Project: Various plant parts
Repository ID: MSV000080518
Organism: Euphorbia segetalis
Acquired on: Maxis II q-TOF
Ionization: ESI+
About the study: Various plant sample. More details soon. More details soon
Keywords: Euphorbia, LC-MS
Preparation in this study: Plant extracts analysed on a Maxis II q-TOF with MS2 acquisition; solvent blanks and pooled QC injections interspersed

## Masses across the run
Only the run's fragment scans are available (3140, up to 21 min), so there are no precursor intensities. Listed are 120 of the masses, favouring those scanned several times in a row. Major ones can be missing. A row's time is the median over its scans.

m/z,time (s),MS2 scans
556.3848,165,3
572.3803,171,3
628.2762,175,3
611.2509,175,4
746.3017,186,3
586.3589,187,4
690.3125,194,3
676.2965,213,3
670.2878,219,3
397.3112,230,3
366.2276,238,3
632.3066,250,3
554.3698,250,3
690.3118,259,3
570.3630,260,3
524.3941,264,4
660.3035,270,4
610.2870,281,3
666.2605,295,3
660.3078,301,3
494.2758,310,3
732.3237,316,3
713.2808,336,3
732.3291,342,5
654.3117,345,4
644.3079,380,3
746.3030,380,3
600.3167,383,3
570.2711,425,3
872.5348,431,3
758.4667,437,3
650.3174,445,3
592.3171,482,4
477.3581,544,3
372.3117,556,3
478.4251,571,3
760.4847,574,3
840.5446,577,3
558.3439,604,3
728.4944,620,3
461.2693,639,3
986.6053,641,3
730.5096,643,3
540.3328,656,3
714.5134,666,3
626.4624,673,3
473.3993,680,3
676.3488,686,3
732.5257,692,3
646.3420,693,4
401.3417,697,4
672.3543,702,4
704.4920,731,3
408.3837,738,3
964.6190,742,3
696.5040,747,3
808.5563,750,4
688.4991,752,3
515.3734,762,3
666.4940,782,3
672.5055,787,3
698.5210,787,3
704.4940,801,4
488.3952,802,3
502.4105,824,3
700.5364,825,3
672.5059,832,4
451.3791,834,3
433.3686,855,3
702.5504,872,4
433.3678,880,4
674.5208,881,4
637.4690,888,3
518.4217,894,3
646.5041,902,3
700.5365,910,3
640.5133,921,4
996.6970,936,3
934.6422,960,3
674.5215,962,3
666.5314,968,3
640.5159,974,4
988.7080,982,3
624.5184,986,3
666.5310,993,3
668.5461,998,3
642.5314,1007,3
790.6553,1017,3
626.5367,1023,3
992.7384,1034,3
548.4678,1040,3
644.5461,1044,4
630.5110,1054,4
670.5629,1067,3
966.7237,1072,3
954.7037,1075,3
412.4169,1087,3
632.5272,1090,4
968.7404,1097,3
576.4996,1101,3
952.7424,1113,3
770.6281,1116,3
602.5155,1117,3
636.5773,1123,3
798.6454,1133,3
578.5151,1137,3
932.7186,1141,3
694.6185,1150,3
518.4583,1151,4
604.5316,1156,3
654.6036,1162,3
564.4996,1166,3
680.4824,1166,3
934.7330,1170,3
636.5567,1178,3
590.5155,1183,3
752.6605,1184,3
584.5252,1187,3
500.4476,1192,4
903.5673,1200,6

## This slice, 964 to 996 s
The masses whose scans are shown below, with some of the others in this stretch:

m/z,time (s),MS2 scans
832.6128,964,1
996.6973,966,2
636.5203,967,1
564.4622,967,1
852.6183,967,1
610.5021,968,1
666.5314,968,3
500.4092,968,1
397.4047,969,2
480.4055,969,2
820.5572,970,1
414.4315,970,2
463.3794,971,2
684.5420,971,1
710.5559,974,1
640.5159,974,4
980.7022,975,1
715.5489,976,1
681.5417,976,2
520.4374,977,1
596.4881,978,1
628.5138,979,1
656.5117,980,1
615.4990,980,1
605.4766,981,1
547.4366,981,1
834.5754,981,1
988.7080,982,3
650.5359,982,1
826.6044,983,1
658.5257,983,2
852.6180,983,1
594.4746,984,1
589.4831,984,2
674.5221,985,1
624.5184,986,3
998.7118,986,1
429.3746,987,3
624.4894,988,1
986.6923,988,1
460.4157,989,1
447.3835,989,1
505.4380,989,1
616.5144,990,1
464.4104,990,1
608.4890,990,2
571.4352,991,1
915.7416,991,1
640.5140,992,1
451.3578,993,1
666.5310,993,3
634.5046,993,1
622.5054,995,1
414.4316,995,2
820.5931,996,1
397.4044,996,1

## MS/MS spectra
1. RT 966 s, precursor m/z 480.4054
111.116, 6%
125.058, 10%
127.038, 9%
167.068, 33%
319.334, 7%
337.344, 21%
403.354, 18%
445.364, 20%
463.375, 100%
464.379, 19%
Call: Ion C29H54NO4+, likely [M+NH4]+ of C29H50O4; structure open.
Assigned peaks: 463.375 = C29H51O4+ loss of NH3; 445.364 = C29H49O3+ loss of H2O + NH3; 337.344 = C23H45O+; 319.334 = C23H43+; 111.116 = C8H15+
Structure candidates for C29H50O4 [M+NH4]+, most likely first: 0.37 Alpha-Tocospiro A, CC(=O)C1(O)C(C)=C(C)C(=O)C12CCC(C)(CCCC(C)CCCC(C)CCCC(C)C)O2; 0.15 CC(=O)C12OC(C)(CCCC(C)CCCC(C)CCCC(C)C)CCC1(O)C(=O)C(C)=C2C; 0.48 not listed

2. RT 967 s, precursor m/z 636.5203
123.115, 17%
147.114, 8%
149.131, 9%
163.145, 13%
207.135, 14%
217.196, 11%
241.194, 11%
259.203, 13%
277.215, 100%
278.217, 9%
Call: Ion C38H70NO6+, likely [M+NH4]+ of C38H66O6; structure open. A better scan would help confirm this.
Assigned peaks: 277.215 = C18H29O2+; 241.194 = C18H25+; 217.196 = C16H25+

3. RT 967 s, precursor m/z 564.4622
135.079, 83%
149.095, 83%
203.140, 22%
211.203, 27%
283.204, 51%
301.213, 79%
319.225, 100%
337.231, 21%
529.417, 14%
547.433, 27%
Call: Ion formula probably C34H62NO5+.

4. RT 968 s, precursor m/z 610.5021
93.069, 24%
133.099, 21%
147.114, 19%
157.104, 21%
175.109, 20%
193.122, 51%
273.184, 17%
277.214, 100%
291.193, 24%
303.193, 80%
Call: Low-mass fragments fit 93.069 C7H9+.

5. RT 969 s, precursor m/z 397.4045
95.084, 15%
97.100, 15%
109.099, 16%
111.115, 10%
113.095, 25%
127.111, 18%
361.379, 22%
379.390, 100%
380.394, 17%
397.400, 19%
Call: The ion is C26H53O2+. A better scan would help confirm this.

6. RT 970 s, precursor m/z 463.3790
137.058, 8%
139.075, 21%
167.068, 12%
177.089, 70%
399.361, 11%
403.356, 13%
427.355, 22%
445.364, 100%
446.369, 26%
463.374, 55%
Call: Elutes with scan 1, and the two masses fit one molecule, C29H50O4, as [M+NH4]+ there and [M+H]+ here. So this ion is probably C29H51O4+.

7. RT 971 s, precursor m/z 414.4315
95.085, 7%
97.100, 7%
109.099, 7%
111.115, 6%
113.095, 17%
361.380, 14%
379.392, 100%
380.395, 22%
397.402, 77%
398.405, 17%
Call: Ion C26H56NO2+, likely [M+NH4]+ of C26H52O2; structure open.
Assigned peaks: 397.402 = C26H53O2+ loss of NH3; 379.392 = C26H51O+ loss of H2O + NH3; 361.380 = C26H49+ loss of 2 H2O + NH3; 113.095 = C7H13O+; 97.100 = C7H13+; 95.085 = C7H11+

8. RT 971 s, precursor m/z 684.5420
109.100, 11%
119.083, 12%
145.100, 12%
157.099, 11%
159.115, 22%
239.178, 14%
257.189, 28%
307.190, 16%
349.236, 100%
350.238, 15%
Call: Ion formula probably C39H74NO8+. This ion alone may not settle the call.
Assigned peaks: 349.236 = C21H33O4+; 307.190 = C18H27O4+; 257.189 = C18H25O+; 145.100 = C11H13+; 109.100 = C8H13+

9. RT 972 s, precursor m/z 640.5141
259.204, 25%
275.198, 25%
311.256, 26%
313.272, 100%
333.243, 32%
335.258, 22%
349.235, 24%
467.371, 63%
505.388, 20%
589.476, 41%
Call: Ion formula probably C37H70NO7+. This ion alone may not settle the call.
Assigned peaks: 467.371 = C28H51O5+; 349.235 = C21H33O4+; 335.258 = C21H35O3+; 333.243 = C21H33O3+; 313.272 = C19H37O3+; 311.256 = C19H35O3+; 259.204 = C18H27O+

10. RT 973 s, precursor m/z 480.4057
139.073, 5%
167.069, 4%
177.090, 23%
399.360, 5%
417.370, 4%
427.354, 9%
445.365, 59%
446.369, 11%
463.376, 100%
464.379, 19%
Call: Ion C29H54NO4+, likely [M+NH4]+ of C29H50O4; structure open.
Assigned peaks: 463.376 = C29H51O4+ loss of NH3; 445.365 = C29H49O3+ loss of H2O + NH3; 399.360 = C28H47O+; 177.090 = C11H13O2+
Structure candidates for C29H50O4 [M+NH4]+, most likely first: 0.16 CC1=C(CCC(C)(O)CCCC(C)CCCC(C)CCCC(C)C)C(=O)C2(C)OC2(C)C1=O; 0.15 Alpha-Tocospiro A, CC(=O)C1(O)C(C)=C(C)C(=O)C12CCC(C)(CCCC(C)CCCC(C)CCCC(C)C)O2; 0.10 CC1=C(C)C(=O)C2(CCC(C)(O)CCCC(C)CCCC(C)CCCC(C)C)OC2(C)C1=O; 0.07 CC1=C2CCC(C)(CCCC(C)CCCC(C)CCCC(C)C)OC23OC3(C)C(C)(O)C1=O; 0.05 CC(=O)C12OC(C)(CCCC(C)CCCC(C)CCCC(C)C)CCC1(O)C(=O)C(C)=C2C; 0.47 not listed

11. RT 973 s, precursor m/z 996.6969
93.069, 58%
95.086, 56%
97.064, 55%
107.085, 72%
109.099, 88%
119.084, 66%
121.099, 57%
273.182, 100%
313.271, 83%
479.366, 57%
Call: Low-mass fragments fit 107.085 C8H11+, 97.064 C6H9O+, 95.086 C7H11+.

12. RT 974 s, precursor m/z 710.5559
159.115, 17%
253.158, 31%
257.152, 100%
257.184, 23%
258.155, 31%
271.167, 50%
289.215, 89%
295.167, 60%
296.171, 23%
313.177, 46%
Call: No confident match or formula.

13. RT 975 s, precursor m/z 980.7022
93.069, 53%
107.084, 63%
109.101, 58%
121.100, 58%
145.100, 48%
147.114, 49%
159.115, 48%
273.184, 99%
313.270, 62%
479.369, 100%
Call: Low-mass fragments fit 109.101 C8H13+, 93.069 C7H9+.

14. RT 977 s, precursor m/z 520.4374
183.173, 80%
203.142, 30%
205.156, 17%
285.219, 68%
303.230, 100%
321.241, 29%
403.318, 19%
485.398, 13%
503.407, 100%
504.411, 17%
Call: The ion is C32H58NO4+.
Assigned peaks: 503.407 = C32H55O4+ loss of NH3; 485.398 = C32H53O3+ loss of H2O + NH3; 321.241 = C20H33O3+; 303.230 = C20H31O2+; 203.142 = C14H19O+; 183.173 = C12H23O+

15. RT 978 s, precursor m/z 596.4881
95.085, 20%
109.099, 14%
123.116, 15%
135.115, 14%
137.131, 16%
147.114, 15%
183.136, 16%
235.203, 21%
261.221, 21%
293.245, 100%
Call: Ion formula probably C35H66NO6+.

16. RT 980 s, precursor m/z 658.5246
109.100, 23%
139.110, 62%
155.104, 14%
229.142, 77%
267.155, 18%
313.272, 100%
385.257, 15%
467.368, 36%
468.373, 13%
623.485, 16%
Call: Ion formula probably C37H72NO8+.
Assigned peaks: 623.485 = C37H67O7+ loss of H2O + NH3; 385.257 = C21H37O6+; 313.272 = C19H37O3+; 229.142 = C12H21O4+

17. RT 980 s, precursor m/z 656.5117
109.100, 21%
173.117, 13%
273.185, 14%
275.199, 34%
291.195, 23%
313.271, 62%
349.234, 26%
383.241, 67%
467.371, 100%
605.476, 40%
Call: Ion formula probably C37H70NO8+. A better scan would help confirm this.
Assigned peaks: 467.371 = C28H51O5+; 383.241 = C21H35O6+; 291.195 = C18H27O3+; 275.199 = C18H27O2+; 273.185 = C18H25O2+; 173.117 = C9H17O3+

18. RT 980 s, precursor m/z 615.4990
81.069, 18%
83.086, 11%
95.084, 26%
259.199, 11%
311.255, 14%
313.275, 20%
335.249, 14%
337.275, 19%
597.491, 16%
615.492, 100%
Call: Not annotated.

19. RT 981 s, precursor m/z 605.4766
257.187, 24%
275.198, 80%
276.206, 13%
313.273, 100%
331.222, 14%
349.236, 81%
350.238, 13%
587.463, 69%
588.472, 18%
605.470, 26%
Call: Ion formula probably C37H65O6+.
Assigned peaks: 605.470 = C37H65O6+ precursor; 588.472 = C37H64O5+•; 587.463 = C37H63O5+ loss of H2O; 349.236 = C21H33O4+; 313.273 = C19H37O3+

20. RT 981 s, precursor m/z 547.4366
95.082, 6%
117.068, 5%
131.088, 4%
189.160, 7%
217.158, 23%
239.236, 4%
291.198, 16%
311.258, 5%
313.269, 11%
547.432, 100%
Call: Ion formula probably C34H59O5+.

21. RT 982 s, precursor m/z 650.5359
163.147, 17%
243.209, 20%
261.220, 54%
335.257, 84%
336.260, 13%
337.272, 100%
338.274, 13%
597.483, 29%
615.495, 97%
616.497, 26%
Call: Ion formula probably C39H72NO6+.
Assigned peaks: 615.495 = C39H67O5+ loss of H2O + NH3; 337.272 = C21H37O3+; 335.257 = C21H35O3+; 261.220 = C18H29O+; 243.209 = C18H27+; 163.147 = C12H19+

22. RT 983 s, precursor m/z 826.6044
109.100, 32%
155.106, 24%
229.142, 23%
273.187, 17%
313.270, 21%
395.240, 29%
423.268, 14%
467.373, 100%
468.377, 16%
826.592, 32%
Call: Ion formula probably C46H84NO11+.
Assigned peaks: 826.592 = C46H84NO11+ precursor; 467.373 = C28H51O5+; 423.268 = C31H35O+; 155.106 = C9H15O2+; 109.100 = C8H13+

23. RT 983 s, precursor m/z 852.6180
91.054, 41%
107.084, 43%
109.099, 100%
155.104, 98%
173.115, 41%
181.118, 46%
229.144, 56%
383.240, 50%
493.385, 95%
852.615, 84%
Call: Low-mass fragments fit 91.054 C7H7+. Often a marker: 91.054 (benzyl or tropylium); isomers are possible.

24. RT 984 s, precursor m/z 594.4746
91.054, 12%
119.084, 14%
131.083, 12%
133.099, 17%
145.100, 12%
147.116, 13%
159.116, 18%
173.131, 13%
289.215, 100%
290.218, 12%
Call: Low-mass fragments fit 159.116 C12H15+, 147.116 C11H15+, 91.054 C7H7+.

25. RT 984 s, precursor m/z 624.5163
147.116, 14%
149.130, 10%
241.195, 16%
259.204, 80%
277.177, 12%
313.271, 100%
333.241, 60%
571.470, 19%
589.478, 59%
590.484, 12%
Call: Ion formula probably C37H70NO6+.
Assigned peaks: 571.470 = C37H63O4+ loss of 2 H2O + NH3; 333.241 = C21H33O3+; 313.271 = C19H37O3+; 259.204 = C18H27O+; 241.195 = C18H25+; 147.116 = C11H15+

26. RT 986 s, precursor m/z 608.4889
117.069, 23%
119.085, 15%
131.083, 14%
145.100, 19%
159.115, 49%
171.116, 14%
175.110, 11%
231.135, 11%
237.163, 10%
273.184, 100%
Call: Ion C36H66NO6+, likely [M+NH4]+ of C36H62O6; structure open.
Assigned peaks: 273.184 = C18H25O2+; 237.163 = C18H21+; 171.116 = C13H15+; 145.100 = C11H13+; 119.085 = C9H11+; 117.069 = C9H9+

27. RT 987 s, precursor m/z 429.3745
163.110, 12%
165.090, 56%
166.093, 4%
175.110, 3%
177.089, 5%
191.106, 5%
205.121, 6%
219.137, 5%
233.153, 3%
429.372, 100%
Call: The ion is C29H49O2+. Likely class: Prenol lipids. A better scan would help confirm this.
Assigned peaks: 429.372 = C29H49O2+ precursor; 233.153 = C15H21O2+; 219.137 = C14H19O2+; 191.106 = C12H15O2+; 165.090 = C10H13O2+
Structure candidates for C29H48O2 [M+H]+, most likely first: 0.24 Cc1c(C)c2c(c(C)c1O)C=CC(C)(CCCC(C)CCCC(C)CCCC(C)C)O2; 0.04 C=C(C)C(CCC(C)CCCC(C)C)CCC1(C)CCc2c(C)c(O)c(C)c(C)c2O1; 0.72 not listed

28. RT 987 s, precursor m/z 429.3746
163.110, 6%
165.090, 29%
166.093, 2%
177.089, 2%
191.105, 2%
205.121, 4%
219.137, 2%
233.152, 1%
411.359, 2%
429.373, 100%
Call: The ion is C29H49O2+. Likely class: Prenol lipids.
Assigned peaks: 429.373 = C29H49O2+ precursor; 233.152 = C15H21O2+; 219.137 = C14H19O2+; 205.121 = C13H17O2+; 165.090 = C10H13O2+
Structure candidates, most likely first: 0.12 Cc1c(C)c2c(c(C)c1O)C=CC(C)(CCCC(C)CCCC(C)CCCC(C)C)O2 as [M+H]+; 0.09 Tocopherylquinone, CC1=C(C)C(=O)C(CCC(C)(O)CCCC(C)CCCC(C)CCCC(C)C)=C(C)C1=O as [M+H-H2O]+; 0.04 Cc1c(C)c2c(c(C)c1O)CCC(C)(CCCC(C)CCCC(C)CCCC(C)(C)O)O2 as [M+H-H2O]+; 0.03 13-hydroxy-alpha-tocopherol, Cc1c(C)c2c(c(C)c1O)CCC(C)(CCCC(C)CCCC(C)CCCC(C)CO)O2 as [M+H-H2O]+; 0.72 not listed

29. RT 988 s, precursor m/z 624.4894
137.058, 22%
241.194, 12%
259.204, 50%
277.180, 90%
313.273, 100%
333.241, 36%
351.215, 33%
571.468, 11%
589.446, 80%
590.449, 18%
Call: Not annotated.

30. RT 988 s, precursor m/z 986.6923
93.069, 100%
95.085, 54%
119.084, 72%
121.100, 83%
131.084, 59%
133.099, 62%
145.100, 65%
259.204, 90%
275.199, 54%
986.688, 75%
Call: Low-mass fragments fit 95.085 C7H11+.

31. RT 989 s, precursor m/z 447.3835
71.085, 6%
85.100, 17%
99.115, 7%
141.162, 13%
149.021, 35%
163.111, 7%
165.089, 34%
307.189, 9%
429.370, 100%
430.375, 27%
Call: Ion C29H51O3+, likely [M+H]+ of C29H50O3; structure open. A better scan would help confirm this.
Assigned peaks: 429.370 = C29H49O2+ loss of H2O; 163.111 = C11H15O+; 85.100 = C6H13+; 71.085 = C5H11+
Structure candidates for C29H50O3 [M+H]+, most likely first: 0.35 Tocopherylquinone, CC1=C(C)C(=O)C(CCC(C)(O)CCCC(C)CCCC(C)CCCC(C)C)=C(C)C1=O; 0.07 CC1=C(C)C2=C(CCC(C)(CCCC(C)CCCC(C)CCCC(C)C)O2)C(C)(O)C1=O; 0.03 Cc1c(O)cc(CCC(C)CCCC(C)CCCC(C)CCCC(C)C)c(C(=O)O)c1C; 0.03 CC1=C(C)C(=O)C2(CCC(C)CCCC(C)CCCC(C)CCCC(C)C)OC2(C)C1=O; 0.52 not listed

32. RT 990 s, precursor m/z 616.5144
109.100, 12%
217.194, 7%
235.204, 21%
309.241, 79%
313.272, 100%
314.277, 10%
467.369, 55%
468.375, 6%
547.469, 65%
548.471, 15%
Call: Ion formula probably C35H70NO7+.
Assigned peaks: 313.272 = C19H37O3+; 309.241 = C19H33O3+; 235.204 = C16H27O+; 217.194 = C16H25+; 109.100 = C8H13+

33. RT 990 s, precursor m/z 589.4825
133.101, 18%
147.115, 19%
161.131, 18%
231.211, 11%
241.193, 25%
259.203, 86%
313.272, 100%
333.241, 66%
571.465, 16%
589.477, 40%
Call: Ion C37H65O5+, likely [M+H]+ of C37H64O5; structure open. A better scan would help confirm this.
Assigned peaks: 589.477 = C37H65O5+ precursor; 333.241 = C21H33O3+; 313.272 = C19H37O3+; 231.211 = C17H27+; 161.131 = C12H17+

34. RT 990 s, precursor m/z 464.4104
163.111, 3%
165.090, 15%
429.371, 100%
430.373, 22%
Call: Comes out with scan 31, and together they fit one molecule, C29H50O3, as [M+H]+ there and [M+NH4]+ here. That would make the ion C29H54NO3+.
Assigned peaks: 429.371 = C29H49O2+ loss of H2O + NH3

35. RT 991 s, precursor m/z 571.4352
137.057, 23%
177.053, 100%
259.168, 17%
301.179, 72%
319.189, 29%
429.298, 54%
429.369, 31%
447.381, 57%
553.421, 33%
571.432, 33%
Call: Ion formula probably C34H60NaO5+. This ion alone may not settle the call.
Assigned peaks: 571.432 = C34H60NaO5+ precursor; 553.421 = C34H58NaO4+ loss of H2O; 429.369 = C27H50NaO2+; 429.298 = C25H42NaO4+; 319.189 = C19H27O4+; 301.179 = C19H25O3+; 259.168 = C17H23O2+; 177.053 = C10H9O3+; 137.057 = C6H10NaO2+

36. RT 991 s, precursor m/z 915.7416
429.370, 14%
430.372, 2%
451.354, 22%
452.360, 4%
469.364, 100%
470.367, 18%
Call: Elutes with scan 31, and the two masses fit one molecule, C29H50O3, as [M+H]+ there and [2M+Na]+ here. That would make the ion C58H100NaO6+.
Assigned peaks: 469.364 = C29H50NaO3+

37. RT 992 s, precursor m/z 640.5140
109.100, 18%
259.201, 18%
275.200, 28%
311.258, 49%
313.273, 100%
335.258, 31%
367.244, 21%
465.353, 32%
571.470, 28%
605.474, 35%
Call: Ion C37H70NO7+, likely [M+NH4]+ of C37H66O7; structure open.
Assigned peaks: 605.474 = C37H65O6+ loss of H2O + NH3; 335.258 = C21H35O3+; 313.273 = C19H37O3+; 311.258 = C19H35O3+; 275.200 = C18H27O2+; 109.100 = C8H13+

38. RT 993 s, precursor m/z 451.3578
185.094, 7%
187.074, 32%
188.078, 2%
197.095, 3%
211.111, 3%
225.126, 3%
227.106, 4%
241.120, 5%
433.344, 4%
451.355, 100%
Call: The ion is C31H47O2+.
Assigned peaks: 451.355 = C31H47O2+ precursor; 433.344 = C31H45O+ loss of H2O; 227.106 = C15H15O2+; 225.126 = C16H17O+; 211.111 = C15H15O+; 197.095 = C14H13O+; 187.074 = C12H11O2+

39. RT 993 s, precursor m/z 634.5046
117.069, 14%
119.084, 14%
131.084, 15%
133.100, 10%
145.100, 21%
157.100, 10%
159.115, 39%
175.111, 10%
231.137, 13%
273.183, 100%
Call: Low-mass fragments fit 145.100 C11H13+.

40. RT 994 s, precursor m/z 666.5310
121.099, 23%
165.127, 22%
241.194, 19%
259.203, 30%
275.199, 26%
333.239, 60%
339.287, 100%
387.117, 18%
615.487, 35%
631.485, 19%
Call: Low-mass fragments fit 165.127 C11H17O+.

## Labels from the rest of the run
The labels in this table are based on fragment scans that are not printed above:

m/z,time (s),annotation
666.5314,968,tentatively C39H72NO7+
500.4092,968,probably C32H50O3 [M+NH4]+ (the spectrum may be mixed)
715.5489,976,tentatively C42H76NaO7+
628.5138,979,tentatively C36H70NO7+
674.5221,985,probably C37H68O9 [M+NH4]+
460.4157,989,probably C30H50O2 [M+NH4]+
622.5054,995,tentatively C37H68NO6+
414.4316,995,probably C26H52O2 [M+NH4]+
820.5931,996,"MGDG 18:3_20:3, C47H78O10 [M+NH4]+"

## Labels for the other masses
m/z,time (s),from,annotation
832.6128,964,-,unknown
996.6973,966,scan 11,unknown
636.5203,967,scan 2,probably C38H66O6 [M+NH4]+
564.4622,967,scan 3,tentatively C34H62NO5+
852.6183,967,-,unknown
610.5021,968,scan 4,unknown
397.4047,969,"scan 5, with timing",probably [M+H]+ of the molecule that gives 414.4315 (C26H52O2)
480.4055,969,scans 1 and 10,probably C29H50O4 [M+NH4]+
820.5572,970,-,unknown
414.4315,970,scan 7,probably C26H52O2 [M+NH4]+
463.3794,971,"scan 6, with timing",probably [M+H]+ of the molecule that gives 480.4055 (C29H50O4)
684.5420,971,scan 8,tentatively C39H74NO8+
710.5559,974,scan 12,unknown
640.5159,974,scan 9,tentatively C37H70NO7+
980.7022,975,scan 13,unknown
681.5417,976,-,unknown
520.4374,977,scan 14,C32H58NO4+
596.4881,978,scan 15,tentatively C35H66NO6+
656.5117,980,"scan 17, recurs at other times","tentatively C37H70NO8+ (perhaps background, or a peak's tail)"
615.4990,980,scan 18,unknown
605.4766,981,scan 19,tentatively C37H65O6+
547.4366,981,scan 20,tentatively C34H59O5+
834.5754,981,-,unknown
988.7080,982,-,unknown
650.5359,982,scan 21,tentatively C39H72NO6+
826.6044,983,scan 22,tentatively C46H84NO11+
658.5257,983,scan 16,tentatively C37H72NO8+
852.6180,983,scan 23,unknown
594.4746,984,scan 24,unknown
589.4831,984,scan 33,probably C37H64O5 [M+H]+
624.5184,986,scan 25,tentatively C37H70NO6+
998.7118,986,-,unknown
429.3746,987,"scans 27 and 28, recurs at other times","probably C29H49O2+ (perhaps background, or a peak's tail)"
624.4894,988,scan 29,unknown
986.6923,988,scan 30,unknown
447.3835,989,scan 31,probably C29H50O3 [M+H]+
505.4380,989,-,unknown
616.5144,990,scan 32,tentatively C35H70NO7+
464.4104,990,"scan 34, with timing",probably [M+NH4]+ of the molecule that gives 447.3835 (C29H50O3)
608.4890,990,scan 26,probably C36H62O6 [M+NH4]+
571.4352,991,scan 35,tentatively C34H60NaO5+
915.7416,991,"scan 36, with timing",probably [2M+Na]+ of the molecule that gives 447.3835 (C29H50O3)
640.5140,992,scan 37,probably C37H66O7 [M+NH4]+
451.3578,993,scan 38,C31H47O2+
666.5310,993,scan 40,unknown
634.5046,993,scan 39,unknown
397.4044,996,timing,probably [M+H]+ of the molecule that gives 414.4316 (C26H52O2)

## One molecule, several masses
- At 969 s, 2 masses probably come from one molecule, C29H50O4: 480.4055 [M+NH4]+ and 463.3794 [M+H]+.
- At 970 s, 2 masses probably come from one molecule, C26H52O2: 414.4315 [M+NH4]+ and 397.4047 [M+H]+.
- At 989 s, 3 masses probably come from one molecule, C29H50O3: 447.3835 [M+H]+, 464.4104 [M+NH4]+ and 915.7416 [2M+Na]+.
- At 995 s, 2 masses probably come from one molecule, C26H52O2: 414.4316 [M+NH4]+ and 397.4044 [M+H]+.